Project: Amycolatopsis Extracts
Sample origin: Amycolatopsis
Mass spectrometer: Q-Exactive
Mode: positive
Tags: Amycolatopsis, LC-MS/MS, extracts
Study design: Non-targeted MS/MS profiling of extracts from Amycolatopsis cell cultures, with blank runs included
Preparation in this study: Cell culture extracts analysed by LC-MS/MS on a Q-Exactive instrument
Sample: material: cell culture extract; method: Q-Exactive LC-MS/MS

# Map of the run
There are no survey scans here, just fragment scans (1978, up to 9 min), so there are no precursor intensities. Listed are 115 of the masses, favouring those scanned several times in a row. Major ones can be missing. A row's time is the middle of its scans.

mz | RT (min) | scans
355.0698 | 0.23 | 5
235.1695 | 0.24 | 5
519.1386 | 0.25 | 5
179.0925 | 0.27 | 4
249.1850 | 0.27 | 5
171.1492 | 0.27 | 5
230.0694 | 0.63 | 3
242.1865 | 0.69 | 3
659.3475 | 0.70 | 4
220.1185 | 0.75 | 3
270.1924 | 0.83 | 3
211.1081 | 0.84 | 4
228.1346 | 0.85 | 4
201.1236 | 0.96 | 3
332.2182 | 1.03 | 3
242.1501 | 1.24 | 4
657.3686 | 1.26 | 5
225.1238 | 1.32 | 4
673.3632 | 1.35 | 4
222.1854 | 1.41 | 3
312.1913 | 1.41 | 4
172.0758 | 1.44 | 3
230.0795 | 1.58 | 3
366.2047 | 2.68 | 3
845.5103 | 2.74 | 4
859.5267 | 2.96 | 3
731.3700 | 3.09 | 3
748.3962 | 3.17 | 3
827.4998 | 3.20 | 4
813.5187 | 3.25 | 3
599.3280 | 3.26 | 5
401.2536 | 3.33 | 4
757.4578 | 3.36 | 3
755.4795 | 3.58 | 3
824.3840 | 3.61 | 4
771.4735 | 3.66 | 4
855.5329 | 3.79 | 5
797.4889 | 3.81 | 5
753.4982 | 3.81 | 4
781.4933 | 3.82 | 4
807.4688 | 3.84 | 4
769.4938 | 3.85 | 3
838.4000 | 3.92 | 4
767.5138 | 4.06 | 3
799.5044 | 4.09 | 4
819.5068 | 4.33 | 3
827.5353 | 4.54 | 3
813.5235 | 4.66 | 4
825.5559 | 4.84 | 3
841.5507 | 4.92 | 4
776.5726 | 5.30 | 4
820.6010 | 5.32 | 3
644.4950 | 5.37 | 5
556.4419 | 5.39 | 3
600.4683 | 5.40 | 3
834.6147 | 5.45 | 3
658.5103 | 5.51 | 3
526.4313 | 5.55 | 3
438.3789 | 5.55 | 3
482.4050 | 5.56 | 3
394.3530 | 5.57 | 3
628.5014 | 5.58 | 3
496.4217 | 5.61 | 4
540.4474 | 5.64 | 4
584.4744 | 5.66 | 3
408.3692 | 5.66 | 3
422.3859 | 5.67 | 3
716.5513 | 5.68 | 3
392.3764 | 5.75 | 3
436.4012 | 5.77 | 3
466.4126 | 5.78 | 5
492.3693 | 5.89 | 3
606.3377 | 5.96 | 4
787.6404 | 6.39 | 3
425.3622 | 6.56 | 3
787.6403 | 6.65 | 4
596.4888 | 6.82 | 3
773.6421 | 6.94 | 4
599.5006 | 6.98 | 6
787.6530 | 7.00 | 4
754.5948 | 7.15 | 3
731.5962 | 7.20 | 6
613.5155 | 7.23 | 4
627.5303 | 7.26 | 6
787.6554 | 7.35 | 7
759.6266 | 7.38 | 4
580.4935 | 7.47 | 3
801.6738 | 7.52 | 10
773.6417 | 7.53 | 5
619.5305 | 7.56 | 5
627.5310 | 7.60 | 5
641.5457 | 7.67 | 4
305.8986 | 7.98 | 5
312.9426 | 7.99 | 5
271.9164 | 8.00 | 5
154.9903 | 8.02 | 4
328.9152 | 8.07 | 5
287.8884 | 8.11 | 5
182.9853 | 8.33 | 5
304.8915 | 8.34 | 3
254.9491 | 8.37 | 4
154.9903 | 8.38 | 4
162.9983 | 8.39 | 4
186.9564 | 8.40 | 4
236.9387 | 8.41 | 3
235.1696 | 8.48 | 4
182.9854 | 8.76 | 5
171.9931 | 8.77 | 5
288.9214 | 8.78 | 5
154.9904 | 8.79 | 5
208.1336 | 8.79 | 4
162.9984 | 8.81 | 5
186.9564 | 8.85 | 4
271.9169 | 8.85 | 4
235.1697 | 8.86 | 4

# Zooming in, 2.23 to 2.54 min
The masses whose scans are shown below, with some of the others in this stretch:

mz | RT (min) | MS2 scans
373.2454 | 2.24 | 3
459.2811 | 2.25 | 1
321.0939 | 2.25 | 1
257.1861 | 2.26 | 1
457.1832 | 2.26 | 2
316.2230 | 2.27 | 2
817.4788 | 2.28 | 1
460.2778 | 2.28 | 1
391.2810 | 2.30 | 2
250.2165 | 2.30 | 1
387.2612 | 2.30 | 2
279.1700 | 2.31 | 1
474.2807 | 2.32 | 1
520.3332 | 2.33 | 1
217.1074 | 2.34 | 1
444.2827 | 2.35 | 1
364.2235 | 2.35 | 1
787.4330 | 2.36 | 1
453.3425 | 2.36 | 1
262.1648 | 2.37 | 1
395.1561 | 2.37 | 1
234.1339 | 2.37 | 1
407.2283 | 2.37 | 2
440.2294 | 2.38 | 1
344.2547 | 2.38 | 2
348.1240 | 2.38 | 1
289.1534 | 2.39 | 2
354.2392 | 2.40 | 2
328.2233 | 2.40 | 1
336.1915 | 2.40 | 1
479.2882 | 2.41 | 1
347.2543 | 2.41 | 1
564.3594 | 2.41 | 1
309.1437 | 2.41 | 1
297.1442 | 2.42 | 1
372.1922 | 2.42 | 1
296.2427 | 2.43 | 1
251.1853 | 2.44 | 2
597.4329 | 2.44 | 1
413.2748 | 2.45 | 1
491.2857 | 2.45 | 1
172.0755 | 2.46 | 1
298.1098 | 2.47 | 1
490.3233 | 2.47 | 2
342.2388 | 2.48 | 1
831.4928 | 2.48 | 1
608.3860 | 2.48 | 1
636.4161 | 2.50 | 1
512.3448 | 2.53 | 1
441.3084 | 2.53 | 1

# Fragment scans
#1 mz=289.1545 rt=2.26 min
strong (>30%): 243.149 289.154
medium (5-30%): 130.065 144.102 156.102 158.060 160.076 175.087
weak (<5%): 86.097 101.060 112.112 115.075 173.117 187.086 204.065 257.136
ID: C16H21N2O3+; most likely C16H20N2O3 as [M+H]+. No structure assigned. Confidence 0.80.
Peak assignments:
  289.154: C16H21N2O3+ (precursor)
  243.149: C15H19N2O+
  204.065: C11H10NO3+
  187.086: C11H11N2O+
  175.087: C10H11N2O+
  173.117: C9H17O3+
  160.076: C10H10NO+
  158.060: C10H8NO+
  156.102: C8H14NO2+
  144.102: C7H14NO2+
  130.065: C9H8N+
  115.075: C6H11O2+
  112.112: C7H14N+
  101.060: C5H9O2+
  86.097: C5H12N+

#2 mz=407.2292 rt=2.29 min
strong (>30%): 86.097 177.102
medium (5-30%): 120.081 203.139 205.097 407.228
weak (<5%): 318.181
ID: C20H31N4O5+; most likely C20H30N4O5 as [M+H]+. No structure assigned. Confidence 1.00.
Peak assignments:
  407.228: C20H31N4O5+ (precursor)
  318.181: C17H24N3O3+
  205.097: C11H13N2O2+
  203.139: C9H19N2O3+
  177.102: C10H13N2O+
  120.081: C8H10N+
  86.097: C5H12N+

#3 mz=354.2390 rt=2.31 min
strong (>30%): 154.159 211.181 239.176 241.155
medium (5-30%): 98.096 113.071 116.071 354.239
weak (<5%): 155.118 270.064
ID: C18H32N3O4+; most likely C18H31N3O4 as [M+H]+. No structure assigned. Confidence 0.98. Likely class: Carboxylic acids and derivatives.
Peak assignments:
  354.239: C18H32N3O4+ (precursor)
  241.155: C12H21N2O3+
  239.176: C13H23N2O2+
  211.181: C12H23N2O+
  155.118: C8H15N2O+
  154.159: C10H20N+
  116.071: C5H10NO2+
  113.071: C5H9N2O+
  98.096: C6H12N+

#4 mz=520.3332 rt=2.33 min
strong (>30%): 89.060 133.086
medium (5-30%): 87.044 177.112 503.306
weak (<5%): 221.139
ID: Neutral formula C22H46O12 ([M+NH4]+); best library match undecaethylene glycol, SMILES C(COCCOCCOCCOCCO)OCCOCCOCCOCCOCCOCCO. No standard was run, so an isomer is possible.
Peak assignments:
  503.306: C22H47O12+
  221.139: C10H21O5+
  177.112: C8H17O4+
  133.086: C6H13O3+
  89.060: C4H9O2+
  87.044: C4H7O2+

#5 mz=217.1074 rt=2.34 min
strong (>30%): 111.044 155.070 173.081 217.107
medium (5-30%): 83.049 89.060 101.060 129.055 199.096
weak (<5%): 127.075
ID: The ion is C10H17O5+. Confidence 0.99.
Peak assignments:
  217.107: C10H17O5+ (precursor)
  199.096: C10H15O4+
  173.081: C8H13O4+
  155.070: C8H11O3+
  129.055: C6H9O3+
  127.075: C7H11O2+
  111.044: C6H7O2+
  101.060: C5H9O2+
  89.060: C4H9O2+
  83.049: C5H7O+

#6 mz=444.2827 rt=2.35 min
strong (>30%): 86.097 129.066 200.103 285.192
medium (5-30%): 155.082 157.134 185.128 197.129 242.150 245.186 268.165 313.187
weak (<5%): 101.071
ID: C20H38N5O6+; most likely C20H37N5O6 as [M+H]+. No structure assigned. Confidence 0.93.
Peak assignments:
  313.187: C14H25N4O4+
  285.192: C13H25N4O3+
  268.165: C13H22N3O3+
  245.186: C12H25N2O3+
  242.150: C11H20N3O3+
  200.103: C8H14N3O3+
  197.129: C10H17N2O2+
  185.128: C9H17N2O2+
  157.134: C8H17N2O+
  155.082: C7H11N2O2+
  129.066: C5H9N2O2+
  101.071: C4H9N2O+
  86.097: C5H12N+

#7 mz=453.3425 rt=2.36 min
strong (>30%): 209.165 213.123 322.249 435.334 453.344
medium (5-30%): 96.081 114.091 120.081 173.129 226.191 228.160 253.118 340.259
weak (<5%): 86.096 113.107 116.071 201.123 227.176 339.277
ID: The ion is C24H45N4O4+. Confidence 0.99. Likely class: Lactams.
Peak assignments:
  453.344: C24H45N4O4+ (precursor)
  435.334: C24H43N4O3+
  340.259: C18H34N3O3+
  322.249: C18H32N3O2+
  253.118: C12H17N2O4+
  228.160: C12H22NO3+
  227.176: C12H23N2O2+
  226.191: C12H24N3O+
  213.123: C10H17N2O3+
  209.165: C12H21N2O+
  201.123: C9H17N2O3+
  173.129: C8H17N2O2+
  120.081: C8H10N+
  116.071: C5H10NO2+
  114.091: C6H12NO+
  113.107: C6H13N2+
  96.081: C6H10N+
  86.096: C5H12N+

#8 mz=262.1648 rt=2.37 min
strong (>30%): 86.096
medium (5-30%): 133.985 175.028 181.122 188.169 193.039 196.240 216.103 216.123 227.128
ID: C12H24NO5+; most likely C12H23NO5 as [M+H]+. No structure assigned. A better scan would help confirm this. Confidence 0.76.
Peak assignments:
  227.128: C12H19O4+
  216.123: C10H18NO4+
  181.122: C11H17O2+
  86.096: C5H12N+

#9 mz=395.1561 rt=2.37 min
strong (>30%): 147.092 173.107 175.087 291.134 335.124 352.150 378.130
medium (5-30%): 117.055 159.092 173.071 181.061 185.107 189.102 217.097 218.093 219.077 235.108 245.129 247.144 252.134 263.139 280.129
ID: The ion is C17H23N4O7+. Confidence 0.93.
Peak assignments:
  378.130: C17H20N3O7+
  352.150: C16H22N3O6+
  335.124: C16H19N2O6+
  291.134: C15H19N2O4+
  280.129: C13H18N3O4+
  263.139: C14H19N2O3+
  252.134: C12H18N3O3+
  247.144: C14H19N2O2+
  245.129: C14H17N2O2+
  235.108: C12H15N2O3+
  219.077: C11H11N2O3+
  218.093: C11H12N3O2+
  217.097: C12H13N2O2+
  189.102: C11H13N2O+
  185.107: C12H13N2+
  181.061: C8H9N2O3+
  175.087: C10H11N2O+
  173.107: C11H13N2+
  173.071: C10H9N2O+
  159.092: C10H11N2+
  147.092: C9H11N2+
  117.055: C5H9O3+

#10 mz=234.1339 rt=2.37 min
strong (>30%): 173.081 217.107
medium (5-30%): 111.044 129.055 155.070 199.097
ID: The ion is C10H20NO5+. Confidence 1.00.
Peak assignments:
  217.107: C10H17O5+
  199.097: C10H15O4+
  173.081: C8H13O4+
  155.070: C8H11O3+
  129.055: C6H9O3+
  111.044: C6H7O2+

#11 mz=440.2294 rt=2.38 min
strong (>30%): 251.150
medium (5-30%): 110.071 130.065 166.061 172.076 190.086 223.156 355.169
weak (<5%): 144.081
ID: Low-mass fragments fit 130.065 C9H8N+, 110.071 C5H8N3+. Tentative formulas, best first: C23H30N5O4+ 0.41.

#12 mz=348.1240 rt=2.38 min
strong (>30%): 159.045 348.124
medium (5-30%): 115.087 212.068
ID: Low-mass fragments fit 115.087 C5H11N2O+. Tentative formulas, best first: C14H18N7O2S+ 0.16.

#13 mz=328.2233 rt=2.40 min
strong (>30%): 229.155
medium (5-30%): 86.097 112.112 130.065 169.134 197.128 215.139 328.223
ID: Tentatively Diprotin B, CC(C)CC(NC(=O)C1CCCN1C(=O)C(N)C(C)C)C(=O)O or a related isomer (C16H29N3O4, [M+H]+). Confidence 0.52.
Peak assignments:
  328.223: C16H30N3O4+ (precursor)
  229.155: C11H21N2O3+
  215.139: C10H19N2O3+
  197.128: C10H17N2O2+
  169.134: C9H17N2O+
  130.065: C9H8N+
  112.112: C7H14N+
  86.097: C5H12N+
Structure candidates for C16H29N3O4 [M+H]+, most likely first:
  Diprotin B, CC(C)CC(NC(=O)C1CCCN1C(=O)C(N)C(C)C)C(=O)O 0.30
  CCC(C)C(NC(=O)C1CCCN1C(=O)C(N)C(C)C)C(=O)O 0.30
  not listed 0.40

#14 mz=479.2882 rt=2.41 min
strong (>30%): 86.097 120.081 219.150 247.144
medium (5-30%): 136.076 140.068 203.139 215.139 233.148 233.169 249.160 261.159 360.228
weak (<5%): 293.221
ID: C24H39N4O6+; most likely C24H38N4O6 as [M+H]+. No structure assigned. A better scan would help confirm this. Confidence 0.77.
Peak assignments:
  360.228: C20H30N3O3+
  293.221: C17H29N2O2+
  261.159: C15H21N2O2+
  249.160: C14H21N2O2+
  247.144: C14H19N2O2+
  219.150: C13H19N2O+
  215.139: C10H19N2O3+
  203.139: C9H19N2O3+
  136.076: C8H10NO+
  120.081: C8H10N+
  86.097: C5H12N+

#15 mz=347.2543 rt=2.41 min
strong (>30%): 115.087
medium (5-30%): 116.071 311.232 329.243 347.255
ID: C17H35N2O5+; most likely C17H34N2O5 as [M+H]+. No structure assigned. Confidence 0.81.
Peak assignments:
  347.255: C17H35N2O5+ (precursor)
  329.243: C17H33N2O4+
  311.232: C17H31N2O3+
  116.071: C5H10NO2+
  115.087: C5H11N2O+
Structure candidates for C17H34N2O5 [M+H]+, most likely first:
  CC(O)CCCCCCC(O)CC(=O)NC(CCCCN)C(=O)O (in silico) 0.10
  not listed 0.90

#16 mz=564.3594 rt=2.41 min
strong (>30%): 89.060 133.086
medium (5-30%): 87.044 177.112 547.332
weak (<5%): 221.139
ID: [M+NH4]+, C24H50O13, C(COCCOCCOCCOCCOCCOCCO)OCCOCCOCCOCCOCCO, dodecaethylene glycol [level 2].
Peak assignments:
  547.332: C24H51O13+
  221.139: C10H21O5+
  177.112: C8H17O4+
  133.086: C6H13O3+
  89.060: C4H9O2+
  87.044: C4H7O2+

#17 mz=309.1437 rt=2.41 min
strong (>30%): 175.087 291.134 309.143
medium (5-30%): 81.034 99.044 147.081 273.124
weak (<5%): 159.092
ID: C15H21N2O5+; most likely C15H20N2O5 as [M+H]+. No structure assigned. Confidence 0.98.
Peak assignments:
  309.143: C15H21N2O5+ (precursor)
  291.134: C15H19N2O4+
  273.124: C15H17N2O3+
  175.087: C10H11N2O+
  159.092: C10H11N2+
  147.081: C10H11O+
  99.044: C5H7O2+
  81.034: C5H5O+
Structure candidates for C15H20N2O5 [M+H]+, most likely first:
  Cc1cc2ncc(=O)n(CC(O)C(O)C(O)CO)c2cc1C 0.44
  not listed 0.56

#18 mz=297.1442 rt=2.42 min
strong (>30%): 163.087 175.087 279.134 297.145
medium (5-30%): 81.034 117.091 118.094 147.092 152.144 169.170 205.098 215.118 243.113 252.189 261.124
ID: C14H21N2O5+; most likely C14H20N2O5 as [M+H]+. No structure assigned. Confidence 0.98.
Peak assignments:
  297.145: C14H21N2O5+ (precursor)
  279.134: C14H19N2O4+
  261.124: C14H17N2O3+
  243.113: C14H15N2O2+
  215.118: C13H15N2O+
  205.098: C11H13N2O2+
  175.087: C10H11N2O+
  163.087: C9H11N2O+
  152.144: C10H18N+
  147.092: C9H11N2+
  117.091: C6H13O2+
  81.034: C5H5O+
Structure candidates for C14H20N2O5 [M+H]+, most likely first:
  Cc1cc2[nH]c(=O)n(CC(O)C(O)C(O)CO)c2cc1C (in silico) 0.16
  not listed 0.84

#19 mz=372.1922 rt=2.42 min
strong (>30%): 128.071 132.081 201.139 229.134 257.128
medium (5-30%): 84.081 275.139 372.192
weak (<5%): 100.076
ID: C20H26N3O4+; most likely C20H25N3O4 as [M+H]+. No structure assigned. Confidence 0.97. Likely class: Carboxylic acids and derivatives.
Peak assignments:
  372.192: C20H26N3O4+ (precursor)
  275.139: C15H19N2O3+
  257.128: C15H17N2O2+
  229.134: C14H17N2O+
  201.139: C13H17N2+
  132.081: C9H10N+
  128.071: C6H10NO2+
  100.076: C5H10NO+
  84.081: C5H10N+

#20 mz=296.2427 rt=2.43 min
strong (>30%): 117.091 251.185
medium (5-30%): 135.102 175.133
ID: [M+NH4]+ of C14H30O5; best candidate, uncertain: CCOCC(C)OCC(C)OCC(C)OCC(C)O. Confidence 0.62.
Peak assignments:
  251.185: C12H27O5+
  135.102: C6H15O3+
  117.091: C6H13O2+
Structure candidates for C14H30O5 [M+NH4]+, most likely first:
  CCOCC(C)OCC(C)OCC(C)OCC(C)O 0.62
  2-[2-[2-(2-ethoxypropoxy)propoxy]propoxy]propan-1-ol, CCOC(C)COC(C)COC(C)COC(C)CO 0.06
  not listed 0.32

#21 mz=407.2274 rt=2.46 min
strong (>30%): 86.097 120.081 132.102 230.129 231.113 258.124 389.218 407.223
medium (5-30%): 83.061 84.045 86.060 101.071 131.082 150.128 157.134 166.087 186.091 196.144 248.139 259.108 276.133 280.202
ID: Tentatively Gln-Leu-Phe, CC(C)CC(NC(=O)C(N)CCC(N)=O)C(=O)NC(Cc1ccccc1)C(=O)O or a related isomer (C20H30N4O5, [M+H]+). Confidence 0.52.
Peak assignments:
  389.218: C20H29N4O4+
  280.202: C15H26N3O2+
  276.133: C14H18N3O3+
  259.108: C14H15N2O3+
  258.124: C14H16N3O2+
  248.139: C13H18N3O2+
  231.113: C13H15N2O2+
  230.129: C13H16N3O+
  196.144: C10H18N3O+
  186.091: C12H12NO+
  166.087: C9H12NO2+
  157.134: C8H17N2O+
  150.128: C10H16N+
  132.102: C6H14NO2+
  131.082: C5H11N2O2+
  120.081: C8H10N+
  101.071: C4H9N2O+
  86.097: C5H12N+
  86.060: C4H8NO+
  84.045: C4H6NO+
  83.061: C4H7N2+
Structure candidates for C20H30N4O5 [M+H]+, most likely first:
  Gln-Leu-Phe, CC(C)CC(NC(=O)C(N)CCC(N)=O)C(=O)NC(Cc1ccccc1)C(=O)O 0.21
  Gln-Ile-Phe, CCC(C)C(NC(=O)C(N)CCC(N)=O)C(=O)NC(Cc1ccccc1)C(=O)O 0.07
  not listed 0.72

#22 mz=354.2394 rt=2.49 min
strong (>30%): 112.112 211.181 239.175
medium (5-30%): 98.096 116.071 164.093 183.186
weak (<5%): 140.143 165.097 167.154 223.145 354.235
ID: C18H32N3O4+; most likely C18H31N3O4 as [M+H]+. No structure assigned. Confidence 0.96.
Peak assignments:
  354.235: C18H32N3O4+ (precursor)
  239.175: C13H23N2O2+
  223.145: C12H19N2O2+
  211.181: C12H23N2O+
  183.186: C11H23N2+
  167.154: C10H19N2+
  140.143: C9H18N+
  116.071: C5H10NO2+
  112.112: C7H14N+
  98.096: C6H12N+

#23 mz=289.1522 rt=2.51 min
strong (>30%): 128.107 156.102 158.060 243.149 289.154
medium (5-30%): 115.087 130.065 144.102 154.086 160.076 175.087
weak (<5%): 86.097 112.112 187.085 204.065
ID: Low-mass fragments fit 156.102 C8H14NO2+, 144.102 C7H14NO2+, 115.087 C5H11N2O+, 86.097 C5H12N+.

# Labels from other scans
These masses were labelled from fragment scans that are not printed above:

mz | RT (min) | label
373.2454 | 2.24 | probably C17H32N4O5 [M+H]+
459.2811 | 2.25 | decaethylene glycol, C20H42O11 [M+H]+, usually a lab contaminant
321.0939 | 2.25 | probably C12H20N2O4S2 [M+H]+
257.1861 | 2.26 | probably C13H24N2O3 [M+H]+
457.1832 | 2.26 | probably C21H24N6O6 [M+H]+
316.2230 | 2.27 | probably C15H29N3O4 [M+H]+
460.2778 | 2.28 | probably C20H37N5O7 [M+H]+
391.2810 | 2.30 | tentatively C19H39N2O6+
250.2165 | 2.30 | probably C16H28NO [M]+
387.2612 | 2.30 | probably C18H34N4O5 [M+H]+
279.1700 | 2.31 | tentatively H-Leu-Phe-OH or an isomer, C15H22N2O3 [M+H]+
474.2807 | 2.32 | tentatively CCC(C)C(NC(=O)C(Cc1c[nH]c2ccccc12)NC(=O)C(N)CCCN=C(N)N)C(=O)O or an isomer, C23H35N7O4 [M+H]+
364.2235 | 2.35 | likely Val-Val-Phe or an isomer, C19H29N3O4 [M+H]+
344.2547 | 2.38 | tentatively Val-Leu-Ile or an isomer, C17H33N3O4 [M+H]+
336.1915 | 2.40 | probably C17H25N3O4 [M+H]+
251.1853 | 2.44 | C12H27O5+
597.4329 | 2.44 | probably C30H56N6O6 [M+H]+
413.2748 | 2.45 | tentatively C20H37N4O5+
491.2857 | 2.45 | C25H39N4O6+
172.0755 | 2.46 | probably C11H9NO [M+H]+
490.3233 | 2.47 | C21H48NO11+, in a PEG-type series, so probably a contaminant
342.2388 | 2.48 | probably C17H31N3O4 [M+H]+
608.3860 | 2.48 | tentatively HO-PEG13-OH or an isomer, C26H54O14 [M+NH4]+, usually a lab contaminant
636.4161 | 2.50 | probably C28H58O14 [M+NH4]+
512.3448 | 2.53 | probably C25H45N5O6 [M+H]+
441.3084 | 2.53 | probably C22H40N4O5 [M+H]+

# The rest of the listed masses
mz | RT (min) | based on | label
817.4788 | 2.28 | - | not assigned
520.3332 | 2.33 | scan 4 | putatively undecaethylene glycol, C22H46O12 [M+NH4]+, usually a lab contaminant
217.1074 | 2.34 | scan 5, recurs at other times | C10H17O5+ (perhaps background, or a peak's tail)
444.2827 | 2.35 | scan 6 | probably C20H37N5O6 [M+H]+
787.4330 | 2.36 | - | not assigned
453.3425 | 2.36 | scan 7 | C24H45N4O4+
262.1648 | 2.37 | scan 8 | probably C12H23NO5 [M+H]+
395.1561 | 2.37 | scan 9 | C17H23N4O7+
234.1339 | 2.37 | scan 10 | C10H20NO5+
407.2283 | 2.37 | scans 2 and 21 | tentatively Gln-Leu-Phe or an isomer, C20H30N4O5 [M+H]+
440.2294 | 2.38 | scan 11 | not assigned
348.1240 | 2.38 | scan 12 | not assigned
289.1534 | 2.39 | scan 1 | probably C16H20N2O3 [M+H]+
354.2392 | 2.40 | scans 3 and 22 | probably C18H31N3O4 [M+H]+
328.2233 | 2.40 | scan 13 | tentatively Diprotin B or an isomer, C16H29N3O4 [M+H]+
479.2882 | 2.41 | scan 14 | probably C24H38N4O6 [M+H]+
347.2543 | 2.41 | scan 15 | probably C17H34N2O5 [M+H]+
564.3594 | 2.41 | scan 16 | putatively dodecaethylene glycol, C24H50O13 [M+NH4]+, usually a lab contaminant
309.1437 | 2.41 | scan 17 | probably C15H20N2O5 [M+H]+
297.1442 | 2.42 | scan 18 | probably C14H20N2O5 [M+H]+
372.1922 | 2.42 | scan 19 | probably C20H25N3O4 [M+H]+
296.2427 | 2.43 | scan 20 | tentatively CCOCC(C)OCC(C)OCC(C)OCC(C)O, C14H30O5 [M+NH4]+, usually a lab contaminant
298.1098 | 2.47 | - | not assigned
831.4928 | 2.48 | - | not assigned